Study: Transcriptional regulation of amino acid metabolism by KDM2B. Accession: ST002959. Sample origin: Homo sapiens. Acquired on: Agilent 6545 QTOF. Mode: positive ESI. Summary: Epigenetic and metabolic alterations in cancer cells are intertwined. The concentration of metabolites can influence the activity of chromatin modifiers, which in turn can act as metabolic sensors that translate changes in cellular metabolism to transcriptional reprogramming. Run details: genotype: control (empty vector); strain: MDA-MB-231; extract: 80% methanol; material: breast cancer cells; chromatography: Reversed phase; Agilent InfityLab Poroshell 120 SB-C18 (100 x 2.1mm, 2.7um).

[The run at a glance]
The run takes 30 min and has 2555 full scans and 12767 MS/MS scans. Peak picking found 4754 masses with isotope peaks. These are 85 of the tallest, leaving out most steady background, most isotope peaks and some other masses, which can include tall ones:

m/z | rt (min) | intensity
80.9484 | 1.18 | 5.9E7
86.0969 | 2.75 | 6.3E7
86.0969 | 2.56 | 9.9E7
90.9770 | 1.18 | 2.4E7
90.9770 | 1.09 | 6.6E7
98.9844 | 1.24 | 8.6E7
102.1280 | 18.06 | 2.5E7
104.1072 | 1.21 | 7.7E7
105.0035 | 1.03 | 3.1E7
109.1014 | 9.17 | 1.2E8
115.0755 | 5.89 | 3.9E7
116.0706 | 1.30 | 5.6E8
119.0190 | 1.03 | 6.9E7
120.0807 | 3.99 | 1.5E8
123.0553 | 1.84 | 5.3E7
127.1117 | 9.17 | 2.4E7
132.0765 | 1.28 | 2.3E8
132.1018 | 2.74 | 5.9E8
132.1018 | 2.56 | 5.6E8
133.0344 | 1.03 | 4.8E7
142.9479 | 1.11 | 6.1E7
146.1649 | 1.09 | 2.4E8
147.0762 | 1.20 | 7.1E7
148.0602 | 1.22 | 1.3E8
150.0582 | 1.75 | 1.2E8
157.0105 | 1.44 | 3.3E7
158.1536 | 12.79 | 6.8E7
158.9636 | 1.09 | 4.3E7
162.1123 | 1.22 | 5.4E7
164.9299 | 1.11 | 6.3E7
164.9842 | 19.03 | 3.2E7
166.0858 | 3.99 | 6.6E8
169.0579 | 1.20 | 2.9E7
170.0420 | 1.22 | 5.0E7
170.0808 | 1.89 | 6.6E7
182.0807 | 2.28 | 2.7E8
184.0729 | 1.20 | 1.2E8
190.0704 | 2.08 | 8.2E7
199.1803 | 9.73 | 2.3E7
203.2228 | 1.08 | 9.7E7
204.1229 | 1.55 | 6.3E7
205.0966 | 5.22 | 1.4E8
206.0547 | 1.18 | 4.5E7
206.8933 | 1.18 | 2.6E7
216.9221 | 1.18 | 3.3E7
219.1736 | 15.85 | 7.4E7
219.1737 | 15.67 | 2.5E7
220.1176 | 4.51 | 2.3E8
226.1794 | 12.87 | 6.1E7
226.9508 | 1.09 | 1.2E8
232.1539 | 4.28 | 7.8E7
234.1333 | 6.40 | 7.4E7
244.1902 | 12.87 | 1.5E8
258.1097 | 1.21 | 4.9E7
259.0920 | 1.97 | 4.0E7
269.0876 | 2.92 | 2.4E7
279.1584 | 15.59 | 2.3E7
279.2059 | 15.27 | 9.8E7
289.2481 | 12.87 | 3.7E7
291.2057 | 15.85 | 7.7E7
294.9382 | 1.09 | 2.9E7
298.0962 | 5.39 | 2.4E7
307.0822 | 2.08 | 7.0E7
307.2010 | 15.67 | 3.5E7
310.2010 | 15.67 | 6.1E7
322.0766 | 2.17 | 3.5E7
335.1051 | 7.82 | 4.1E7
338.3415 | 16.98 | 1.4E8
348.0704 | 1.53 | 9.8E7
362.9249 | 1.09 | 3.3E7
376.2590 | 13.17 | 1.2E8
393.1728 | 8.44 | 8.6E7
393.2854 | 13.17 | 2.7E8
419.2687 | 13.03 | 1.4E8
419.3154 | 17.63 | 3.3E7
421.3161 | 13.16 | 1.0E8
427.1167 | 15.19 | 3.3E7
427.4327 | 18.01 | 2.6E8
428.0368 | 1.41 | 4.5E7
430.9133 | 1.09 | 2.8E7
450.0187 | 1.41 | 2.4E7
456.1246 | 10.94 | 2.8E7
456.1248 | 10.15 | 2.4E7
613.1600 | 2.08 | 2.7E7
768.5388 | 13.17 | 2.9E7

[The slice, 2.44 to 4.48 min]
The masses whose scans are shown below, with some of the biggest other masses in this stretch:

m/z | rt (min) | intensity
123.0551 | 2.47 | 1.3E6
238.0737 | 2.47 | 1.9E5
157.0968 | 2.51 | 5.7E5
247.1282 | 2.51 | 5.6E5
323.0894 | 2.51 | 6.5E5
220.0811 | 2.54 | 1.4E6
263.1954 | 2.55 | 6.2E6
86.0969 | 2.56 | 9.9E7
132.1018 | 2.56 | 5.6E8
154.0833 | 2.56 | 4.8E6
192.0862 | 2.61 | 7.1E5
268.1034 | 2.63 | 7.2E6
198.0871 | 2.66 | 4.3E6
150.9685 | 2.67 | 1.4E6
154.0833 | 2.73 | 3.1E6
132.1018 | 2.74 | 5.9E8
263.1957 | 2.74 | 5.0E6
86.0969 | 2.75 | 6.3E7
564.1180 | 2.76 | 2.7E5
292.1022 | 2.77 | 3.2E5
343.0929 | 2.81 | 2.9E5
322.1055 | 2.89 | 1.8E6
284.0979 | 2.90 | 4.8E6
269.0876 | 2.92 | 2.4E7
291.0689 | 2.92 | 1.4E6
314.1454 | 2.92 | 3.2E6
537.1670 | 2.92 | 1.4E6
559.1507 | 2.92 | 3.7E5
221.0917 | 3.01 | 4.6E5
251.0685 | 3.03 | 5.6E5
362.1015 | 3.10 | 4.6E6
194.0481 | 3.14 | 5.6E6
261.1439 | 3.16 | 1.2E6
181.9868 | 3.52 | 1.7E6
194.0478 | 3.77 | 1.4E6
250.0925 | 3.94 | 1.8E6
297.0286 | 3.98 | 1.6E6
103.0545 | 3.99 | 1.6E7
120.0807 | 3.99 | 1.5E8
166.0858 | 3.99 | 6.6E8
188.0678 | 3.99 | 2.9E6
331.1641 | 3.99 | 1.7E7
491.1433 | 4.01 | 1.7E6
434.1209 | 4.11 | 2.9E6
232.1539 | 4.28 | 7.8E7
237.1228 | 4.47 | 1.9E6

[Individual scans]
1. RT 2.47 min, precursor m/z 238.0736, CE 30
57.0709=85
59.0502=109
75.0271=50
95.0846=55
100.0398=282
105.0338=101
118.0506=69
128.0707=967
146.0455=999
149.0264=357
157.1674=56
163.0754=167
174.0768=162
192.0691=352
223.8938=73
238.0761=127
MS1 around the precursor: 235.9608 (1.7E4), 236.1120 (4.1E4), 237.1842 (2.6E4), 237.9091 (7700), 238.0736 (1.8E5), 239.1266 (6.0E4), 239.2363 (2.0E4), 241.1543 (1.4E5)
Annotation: Likely formula C8H15NO5S ([M+H]+, ion C8H16NO5S+). Estimated probability 0.96. Likely class: Carboxylic acids and derivatives.
Peak assignments:
  238.0761 = precursor
  192.0691 = C7H14NO3S+ (CH2O2 lost)
  174.0768 = C7H12NO4+ (CH4OS lost)
  149.0264 = C5H9O3S+ (C3H7NO2 lost)
  146.0455 = C5H8NO4+ (C3H8OS lost)
  128.0707 = C6H10NO2+ (C2H6O3S lost)
  118.0506 = C4H8NO3+ (C4H8O2S lost)
  105.0338 = C7H5O+
  100.0398 = C4H6NO2+ (C4H10O3S lost)
  75.0271 = C3H7S+ (C5H9NO5 lost)
  59.0502 = C3H7O+ (C5H9NO4S lost)
  57.0709 = C4H9+ (C4H7NO5S lost)
Chance of each structure for C8H15NO5S [M+H]+:
  CC(NC(CC[S+](C)[O-])C(=O)O)C(=O)O (in silico) (0.12)
  CC(O)C(=O)NC(CCS(C)=O)C(=O)O (in silico) (0.07)
  other (0.81)

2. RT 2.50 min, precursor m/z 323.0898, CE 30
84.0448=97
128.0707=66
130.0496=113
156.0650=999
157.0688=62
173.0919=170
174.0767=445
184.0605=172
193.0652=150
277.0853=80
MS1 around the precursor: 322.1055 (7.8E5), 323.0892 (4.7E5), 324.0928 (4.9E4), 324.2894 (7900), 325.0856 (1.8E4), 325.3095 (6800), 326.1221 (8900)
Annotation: Likely formula C11H18N2O7S ([M+H]+, ion C11H19N2O7S+). Estimated probability 1.00.
Peak assignments:
  277.0853 = C10H17N2O5S+ (CH2O2 lost)
  193.0652 = C6H13N2O3S+ (C5H6O4 lost)
  184.0605 = C8H10NO4+ (C3H9NO3S lost)
  174.0767 = C7H12NO4+ (C4H7NO3S lost)
  173.0919 = C7H13N2O3+ (C4H6O4S lost)
  130.0496 = C5H8NO3+ (C6H11NO4S lost)
  128.0707 = C6H10NO2+ (C5H9NO5S lost)
  84.0448 = C4H6NO+
Chance of each structure for C11H18N2O7S [M+H]+:
  CC(NC(CCC(=O)O)C(=O)O)C(=O)NC(CS)C(=O)O (in silico) (0.15)
  other (0.85)

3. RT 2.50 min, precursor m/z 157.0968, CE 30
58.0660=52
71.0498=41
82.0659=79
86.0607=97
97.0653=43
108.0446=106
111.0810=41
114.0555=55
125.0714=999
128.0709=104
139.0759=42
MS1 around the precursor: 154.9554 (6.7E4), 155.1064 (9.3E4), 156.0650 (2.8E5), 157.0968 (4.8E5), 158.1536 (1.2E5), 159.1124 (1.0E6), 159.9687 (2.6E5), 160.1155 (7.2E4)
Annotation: Likely formula C7H12N2O2 ([M+H]+, ion C7H13N2O2+). Estimated probability 0.84.
Peak assignments:
  128.0709 = C6H10NO2+ (CH3N lost)
  125.0714 = C6H9N2O+ (CH4O lost)
  114.0555 = C5H8NO2+ (C2H5N lost)
  108.0446 = C6H6NO+
  97.0653 = C6H9O+ (CH4N2O lost)
  86.0607 = C4H8NO+ (C3H5NO lost)
  82.0659 = C5H8N+ (C2H5NO2 lost)
  71.0498 = C4H7O+ (C3H6N2O lost)
  58.0660 = C3H8N+ (C4H5NO2 lost)

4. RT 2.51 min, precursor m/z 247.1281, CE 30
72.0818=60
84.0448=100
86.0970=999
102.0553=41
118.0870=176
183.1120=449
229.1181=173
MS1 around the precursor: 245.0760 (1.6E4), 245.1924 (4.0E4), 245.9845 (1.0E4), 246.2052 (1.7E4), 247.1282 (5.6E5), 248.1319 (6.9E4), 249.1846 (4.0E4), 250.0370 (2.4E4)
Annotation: Likely formula C10H18N2O5 ([M+H]+, ion C10H19N2O5+). Estimated probability 0.99. Likely class: Carboxylic acids and derivatives.
Peak assignments:
  229.1181 = C10H17N2O4+ (H2O lost)
  118.0870 = C5H12NO2+ (C5H7NO3 lost)
  102.0553 = C4H8NO2+ (C6H11NO3 lost)
  86.0970 = C5H12N+ (C5H7NO5 lost)
  84.0448 = C4H6NO+ (C6H13NO4 lost)
  72.0818 = C4H10N+ (C6H9NO5 lost)
Chance of each structure for C10H18N2O5 [M+H]+:
  Ile-Asp, CCC(C)C(N)C(=O)NC(CC(=O)O)C(=O)O (0.14)
  Leu-Asp, CC(C)CC(N)C(=O)NC(CC(=O)O)C(=O)O (0.12)
  Asp-Ile, CCC(C)C(NC(=O)C(N)CC(=O)O)C(=O)O (0.03)
  other (0.71)

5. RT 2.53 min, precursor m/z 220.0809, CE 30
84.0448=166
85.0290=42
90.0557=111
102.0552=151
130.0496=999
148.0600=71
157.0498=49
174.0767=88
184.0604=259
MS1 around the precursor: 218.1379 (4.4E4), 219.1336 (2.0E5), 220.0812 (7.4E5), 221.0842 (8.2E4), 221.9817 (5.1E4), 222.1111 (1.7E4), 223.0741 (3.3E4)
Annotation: Likely formula C8H13NO6 ([M+H]+, ion C8H14NO6+). Estimated probability 1.00. Likely class: Carboxylic acids and derivatives.
Peak assignments:
  184.0604 = C8H10NO4+ (2 H2O lost)
  174.0767 = C7H12NO4+ (CH2O2 lost)
  157.0498 = C7H9O4+ (CH5NO2 lost)
  148.0600 = C5H10NO4+ (C3H4O2 lost)
  130.0496 = C5H8NO3+ (C3H6O3 lost)
  102.0552 = C4H8NO2+ (C4H6O4 lost)
  90.0557 = C3H8NO2+ (C5H6O4 lost)
  85.0290 = C4H5O2+ (C4H9NO4 lost)
  84.0448 = C4H6NO+ (C4H8O5 lost)
Chance of each structure for C8H13NO6 [M+H]+:
  N-lactoylglutamic acid, CC(O)C(=O)NC(CCC(=O)O)C(=O)O (0.49)
  other (0.51)

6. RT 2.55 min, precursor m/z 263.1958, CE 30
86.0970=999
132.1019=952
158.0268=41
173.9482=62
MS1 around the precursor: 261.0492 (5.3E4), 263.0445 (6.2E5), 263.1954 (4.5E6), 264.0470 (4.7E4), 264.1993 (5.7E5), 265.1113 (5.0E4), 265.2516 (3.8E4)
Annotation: The ion is C12H27N2O4+. Estimated probability 1.00. Likely class: Carboxylic acids and derivatives.
Peak assignments:
  132.1019 = C6H14NO2+ (C6H13NO2 lost)
  86.0970 = C5H12N+ (C7H15NO4 lost)

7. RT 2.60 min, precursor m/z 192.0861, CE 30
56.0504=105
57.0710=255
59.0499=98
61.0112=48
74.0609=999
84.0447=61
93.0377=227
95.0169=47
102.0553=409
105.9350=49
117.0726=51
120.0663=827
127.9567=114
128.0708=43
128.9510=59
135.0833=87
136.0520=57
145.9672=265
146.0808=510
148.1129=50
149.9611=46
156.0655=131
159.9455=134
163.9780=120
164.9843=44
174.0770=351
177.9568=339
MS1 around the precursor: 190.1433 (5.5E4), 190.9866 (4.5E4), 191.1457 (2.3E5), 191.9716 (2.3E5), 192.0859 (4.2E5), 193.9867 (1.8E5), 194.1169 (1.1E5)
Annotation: Likely formula C7H13NO5 ([M+H]+, ion C7H14NO5+). Estimated probability 0.99. Likely class: Carboxylic acids and derivatives.
Peak assignments:
  174.0770 = C7H12NO4+ (H2O lost)
  156.0655 = C7H10NO3+ (2 H2O lost)
  146.0808 = C6H12NO3+ (CH2O2 lost)
  128.0708 = C6H10NO2+ (CH2O2 + H2O lost)
  120.0663 = C4H10NO3+ (C3H4O2 lost)
  102.0553 = C4H8NO2+ (C3H6O3 lost)
  84.0447 = C4H6NO+ (C3H8O4 lost)
  74.0609 = C3H8NO+ (C4H6O4 lost)
  59.0499 = C3H7O+ (C4H7NO4 lost)
  57.0710 = C4H9+ (C3H5NO5 lost)
  56.0504 = C3H6N+ (C4H8O5 lost)
Chance of each structure for C7H13NO5 [M+H]+:
  N-lactoylthreonine, CC(O)C(=O)NC(C(=O)O)C(C)O (0.17)
  other (0.83)

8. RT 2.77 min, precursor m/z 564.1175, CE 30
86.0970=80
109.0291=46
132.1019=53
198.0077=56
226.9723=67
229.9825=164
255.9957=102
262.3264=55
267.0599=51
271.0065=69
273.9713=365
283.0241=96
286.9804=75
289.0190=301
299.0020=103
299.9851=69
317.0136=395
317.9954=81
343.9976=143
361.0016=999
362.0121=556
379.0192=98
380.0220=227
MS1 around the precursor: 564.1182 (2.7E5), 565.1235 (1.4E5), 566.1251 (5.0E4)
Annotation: By mass alone: 132.1019 C6H14NO2+, 86.0970 C5H12N+.

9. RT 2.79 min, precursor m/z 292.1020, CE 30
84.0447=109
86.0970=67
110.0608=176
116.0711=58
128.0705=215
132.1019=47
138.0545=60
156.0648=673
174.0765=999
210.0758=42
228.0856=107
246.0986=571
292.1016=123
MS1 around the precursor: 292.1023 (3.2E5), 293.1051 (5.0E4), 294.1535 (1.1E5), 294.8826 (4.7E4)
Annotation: Likely formula C11H17NO8 ([M+H]+, ion C11H18NO8+). Estimated probability 0.99. Likely class: Carboxylic acids and derivatives.
Peak assignments:
  292.1016 = precursor
  246.0986 = C10H16NO6+ (CH2O2 lost)
  174.0765 = C7H12NO4+ (C4H6O4 lost)
  138.0545 = C7H8NO2+ (C4H10O6 lost)
  132.1019 = C6H14NO2+ (C5H4O6 lost)
  128.0705 = C6H10NO2+ (C5H8O6 lost)
  116.0711 = C5H10NO2+ (C6H8O6 lost)
  110.0608 = C6H8NO+ (C5H10O7 lost)
  86.0970 = C5H12N+
  84.0447 = C4H6NO+

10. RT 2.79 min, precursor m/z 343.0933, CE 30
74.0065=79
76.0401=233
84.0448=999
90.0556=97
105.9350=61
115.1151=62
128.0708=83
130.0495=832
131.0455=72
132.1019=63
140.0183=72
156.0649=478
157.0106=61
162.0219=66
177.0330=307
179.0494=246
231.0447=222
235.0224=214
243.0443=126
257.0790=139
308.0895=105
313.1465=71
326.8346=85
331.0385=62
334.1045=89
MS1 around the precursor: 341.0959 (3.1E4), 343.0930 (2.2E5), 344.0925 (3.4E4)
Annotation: By mass alone: 132.1019 C6H14NO2+, 128.0708 C6H10NO2+, 90.0556 C3H8NO2+, 84.0448 C4H6NO+, 76.0401 C2H6NO2+.

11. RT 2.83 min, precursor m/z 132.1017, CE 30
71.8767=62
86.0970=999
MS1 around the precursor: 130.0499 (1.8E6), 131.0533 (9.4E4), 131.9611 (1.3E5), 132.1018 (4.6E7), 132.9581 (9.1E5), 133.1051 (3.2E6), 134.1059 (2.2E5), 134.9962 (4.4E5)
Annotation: Likely formula C6H13NO2 ([M+H]+, ion C6H14NO2+). Estimated probability 0.98. Likely class: Carboxylic acids and derivatives.
Peak assignments:
  86.0970 = C5H12N+ (CH2O2 lost)
Chance of each structure for C6H13NO2 [M+H]+:
  2-(propylamino)propanoic acid, CCCNC(C)C(=O)O (0.10)
  Leucine, CC(C)CC(N)C(=O)O (0.09)
  other (0.81)

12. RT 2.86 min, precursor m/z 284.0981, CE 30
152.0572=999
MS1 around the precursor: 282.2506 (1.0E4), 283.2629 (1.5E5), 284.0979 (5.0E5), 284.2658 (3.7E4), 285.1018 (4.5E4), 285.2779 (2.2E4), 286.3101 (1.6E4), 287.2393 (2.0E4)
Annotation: Likely formula C10H13N5O5 ([M+H]+, ion C10H14N5O5+). Estimated probability 0.74.
Peak assignments:
  152.0572 = C5H6N5O+ (C5H8O4 lost)
Chance of each structure for C10H13N5O5 [M+H]+:
  Guanosine, Nc1nc2c(ncn2C2OC(CO)C(O)C2O)c(=O)[nH]1 (0.35)
  Crotonoside, Nc1nc(O)nc2c1ncn2C1OC(CO)C(O)C1O (0.04)
  other (0.61)

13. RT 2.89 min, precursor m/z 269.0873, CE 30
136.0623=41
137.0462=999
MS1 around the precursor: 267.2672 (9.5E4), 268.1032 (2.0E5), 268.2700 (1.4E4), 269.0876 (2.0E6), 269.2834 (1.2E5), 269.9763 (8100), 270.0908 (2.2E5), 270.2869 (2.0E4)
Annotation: Best structure, with high confidence: Inosine, O=c1nc[nH]c2c1ncn2C1OC(CO)C(O)C1O (C10H12N4O5, [M+H]+). Estimated probability 0.91. Likely class: Purine nucleosides.
Peak assignments:
  137.0462 = C5H5N4O+ (C5H8O4 lost)
Chance of each structure for C10H12N4O5 [M+H]+:
  Inosine, O=c1nc[nH]c2c1ncn2C1OC(CO)C(O)C1O (0.91)
  other (0.09)

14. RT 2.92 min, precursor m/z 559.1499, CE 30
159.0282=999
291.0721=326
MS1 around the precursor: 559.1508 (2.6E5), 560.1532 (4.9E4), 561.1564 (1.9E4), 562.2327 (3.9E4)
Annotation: Appears at about the same time as scan 13, and the two masses fit one molecule, C10H12N4O5, as [M+H]+ there and [2M+Na]+ here. So this ion is probably C20H24N8NaO10+.
Peak assignments:
  159.0282 = C5H4N4NaO+

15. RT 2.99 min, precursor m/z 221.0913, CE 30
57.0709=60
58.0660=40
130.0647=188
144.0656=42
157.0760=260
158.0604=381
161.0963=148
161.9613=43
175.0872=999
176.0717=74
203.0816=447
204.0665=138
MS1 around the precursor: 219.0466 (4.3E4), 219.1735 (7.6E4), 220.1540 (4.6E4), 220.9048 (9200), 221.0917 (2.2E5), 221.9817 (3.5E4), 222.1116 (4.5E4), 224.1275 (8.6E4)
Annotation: Likely formula C11H12N2O3 ([M+H]+, ion C11H13N2O3+). Estimated probability 0.93.
Peak assignments:
  204.0665 = C11H10NO3+ (NH3 lost)
  203.0816 = C11H11N2O2+ (H2O lost)
  176.0717 = C10H10NO2+ (CH3NO lost)
  175.0872 = C10H11N2O+ (CH2O2 lost)
  158.0604 = C10H8NO+ (CH5NO2 lost)
  157.0760 = C10H9N2+ (CH2O2 + H2O lost)
  144.0656 = C6H10NO3+ (C5H3N lost)
  130.0647 = C9H8N+ (C2H5NO3 lost)
  58.0660 = C3H8N+ (C8H5NO3 lost)
  57.0709 = C4H9+ (C7H4N2O3 lost)
Chance of each structure for C11H12N2O3 [M+H]+:
  Oxindolylalanine, NC(CC1C(=O)Nc2ccccc21)C(=O)O (0.45)
  O=C(O)C1CC2c3ccccc3NOC2N1 (0.04)
  2-(3-amino-2-oxo-3,4-dihydro-1H-quinolin-4-yl)acetic acid, NC1C(=O)Nc2ccccc2C1CC(=O)O (0.04)
  O=C(O)C1CC2(O)c3ccccc3NC2N1 (0.03)
  other (0.44)

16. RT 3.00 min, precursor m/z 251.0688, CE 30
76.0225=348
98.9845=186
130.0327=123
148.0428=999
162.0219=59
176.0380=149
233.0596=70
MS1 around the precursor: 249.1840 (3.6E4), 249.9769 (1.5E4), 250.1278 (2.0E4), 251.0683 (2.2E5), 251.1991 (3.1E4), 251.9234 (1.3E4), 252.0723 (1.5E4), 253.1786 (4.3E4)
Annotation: Likely formula C8H14N2O5S ([M+H]+, ion C8H15N2O5S+). Estimated probability 1.00. Likely class: Carboxylic acids and derivatives.
Peak assignments:
  233.0596 = C8H13N2O4S+ (H2O lost)
  176.0380 = C6H10NO3S+ (C2H5NO2 lost)
  162.0219 = C5H8NO3S+ (C3H7NO2 lost)
  148.0428 = C5H10NO2S+ (C3H5NO3 lost)
  130.0327 = C5H8NOS+ (C3H7NO4 lost)
  76.0225 = C2H6NS+ (C6H9NO5 lost)
Chance of each structure for C8H14N2O5S [M+H]+:
  CC(O)C(=O)NC(CS)C(=O)NCC(=O)O (in silico) (0.21)
  other (0.79)

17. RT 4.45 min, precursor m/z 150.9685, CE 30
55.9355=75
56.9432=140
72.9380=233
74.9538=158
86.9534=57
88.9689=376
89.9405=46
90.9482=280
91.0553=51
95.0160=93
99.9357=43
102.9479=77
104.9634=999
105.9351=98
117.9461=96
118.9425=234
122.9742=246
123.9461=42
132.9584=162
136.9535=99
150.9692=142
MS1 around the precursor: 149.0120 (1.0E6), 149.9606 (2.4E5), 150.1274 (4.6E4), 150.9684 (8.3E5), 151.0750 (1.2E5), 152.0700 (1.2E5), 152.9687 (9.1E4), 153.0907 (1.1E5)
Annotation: Likely inorganic or metal-containing ion. Estimated probability 0.80.

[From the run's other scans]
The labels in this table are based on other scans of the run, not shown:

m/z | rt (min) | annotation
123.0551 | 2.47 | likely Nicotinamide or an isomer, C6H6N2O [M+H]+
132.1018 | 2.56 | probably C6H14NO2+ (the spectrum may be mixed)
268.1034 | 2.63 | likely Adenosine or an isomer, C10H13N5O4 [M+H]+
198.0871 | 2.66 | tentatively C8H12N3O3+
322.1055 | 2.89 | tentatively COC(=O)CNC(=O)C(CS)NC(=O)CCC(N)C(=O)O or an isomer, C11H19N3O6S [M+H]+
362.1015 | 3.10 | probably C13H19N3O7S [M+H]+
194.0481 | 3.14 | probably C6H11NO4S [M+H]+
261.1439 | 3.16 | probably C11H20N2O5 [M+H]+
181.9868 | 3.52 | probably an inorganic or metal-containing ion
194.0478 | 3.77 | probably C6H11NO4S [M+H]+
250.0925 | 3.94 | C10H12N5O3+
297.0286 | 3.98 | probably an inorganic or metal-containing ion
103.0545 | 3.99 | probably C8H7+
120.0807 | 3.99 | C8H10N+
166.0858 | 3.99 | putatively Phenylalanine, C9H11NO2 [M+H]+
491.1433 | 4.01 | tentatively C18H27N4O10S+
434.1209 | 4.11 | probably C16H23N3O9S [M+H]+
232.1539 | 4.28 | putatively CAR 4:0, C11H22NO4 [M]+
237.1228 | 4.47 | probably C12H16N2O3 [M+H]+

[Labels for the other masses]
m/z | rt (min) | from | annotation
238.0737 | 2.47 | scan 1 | probably C8H15NO5S [M+H]+
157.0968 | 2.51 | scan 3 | probably C7H12N2O2 [M+H]+
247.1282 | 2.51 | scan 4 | probably C10H18N2O5 [M+H]+
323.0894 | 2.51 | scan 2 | probably C11H18N2O7S [M+H]+
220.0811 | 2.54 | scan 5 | probably C8H13NO6 [M+H]+
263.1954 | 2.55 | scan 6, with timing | probably [2M+H]+ of the molecule that gives 132.1018 (C6H13NO2)
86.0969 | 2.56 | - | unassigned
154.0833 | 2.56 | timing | probably [M+Na]+ of the molecule that gives 132.1018 (C6H13NO2)
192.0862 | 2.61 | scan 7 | probably C7H13NO5 [M+H]+
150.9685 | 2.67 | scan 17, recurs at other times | probably an inorganic or metal-containing ion (perhaps background, or a peak's tail)
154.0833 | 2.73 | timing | probably [M+Na]+ of the molecule that gives 132.1018 (C6H13NO2)
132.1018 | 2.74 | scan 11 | probably C6H13NO2 [M+H]+
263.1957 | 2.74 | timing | probably [2M+H]+ of the molecule that gives 132.1018 (C6H13NO2)
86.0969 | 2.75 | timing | probably an in-source fragment of the molecule that gives 132.1018 (C6H13NO2)
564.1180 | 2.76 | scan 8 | unassigned
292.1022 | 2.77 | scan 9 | probably C11H17NO8 [M+H]+
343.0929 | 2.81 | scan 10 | unassigned
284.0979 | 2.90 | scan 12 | probably C10H13N5O5 [M+H]+
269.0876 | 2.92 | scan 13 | Inosine, C10H12N4O5 [M+H]+
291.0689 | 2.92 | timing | probably [M+Na]+ of the molecule that gives 269.0876 (Inosine)
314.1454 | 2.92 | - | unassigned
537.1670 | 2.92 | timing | probably [2M+H]+ of the molecule that gives 269.0876 (Inosine)
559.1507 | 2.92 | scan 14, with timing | probably [2M+Na]+ of the molecule that gives 269.0876 (Inosine)
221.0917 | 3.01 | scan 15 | probably C11H12N2O3 [M+H]+
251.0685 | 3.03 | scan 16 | probably C8H14N2O5S [M+H]+
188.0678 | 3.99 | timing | probably [M+Na]+ of the molecule that gives 166.0858 (putatively Phenylalanine)
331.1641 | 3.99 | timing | probably [2M+H]+ of the molecule that gives 166.0858 (putatively Phenylalanine)

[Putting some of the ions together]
- At 2.56 min, 3 masses probably come from one molecule, C6H13NO2: 132.1018 [M+H]+, 154.0833 [M+Na]+ and 263.1954 [2M+H]+.
- At 2.74 min, 4 masses probably come from one molecule, C6H13NO2: 132.1018 [M+H]+, 154.0833 [M+Na]+, 263.1957 [2M+H]+ and 86.0969 fragment.
- At 2.92 min, 4 masses probably come from one molecule, Inosine (C10H12N4O5): 269.0876 [M+H]+, 291.0689 [M+Na]+, 537.1670 [2M+H]+ and 559.1507 [2M+Na]+.
- At 3.99 min, 3 masses probably come from one molecule, putatively Phenylalanine (C9H11NO2): 166.0858 [M+H]+, 188.0678 [M+Na]+ and 331.1641 [2M+H]+.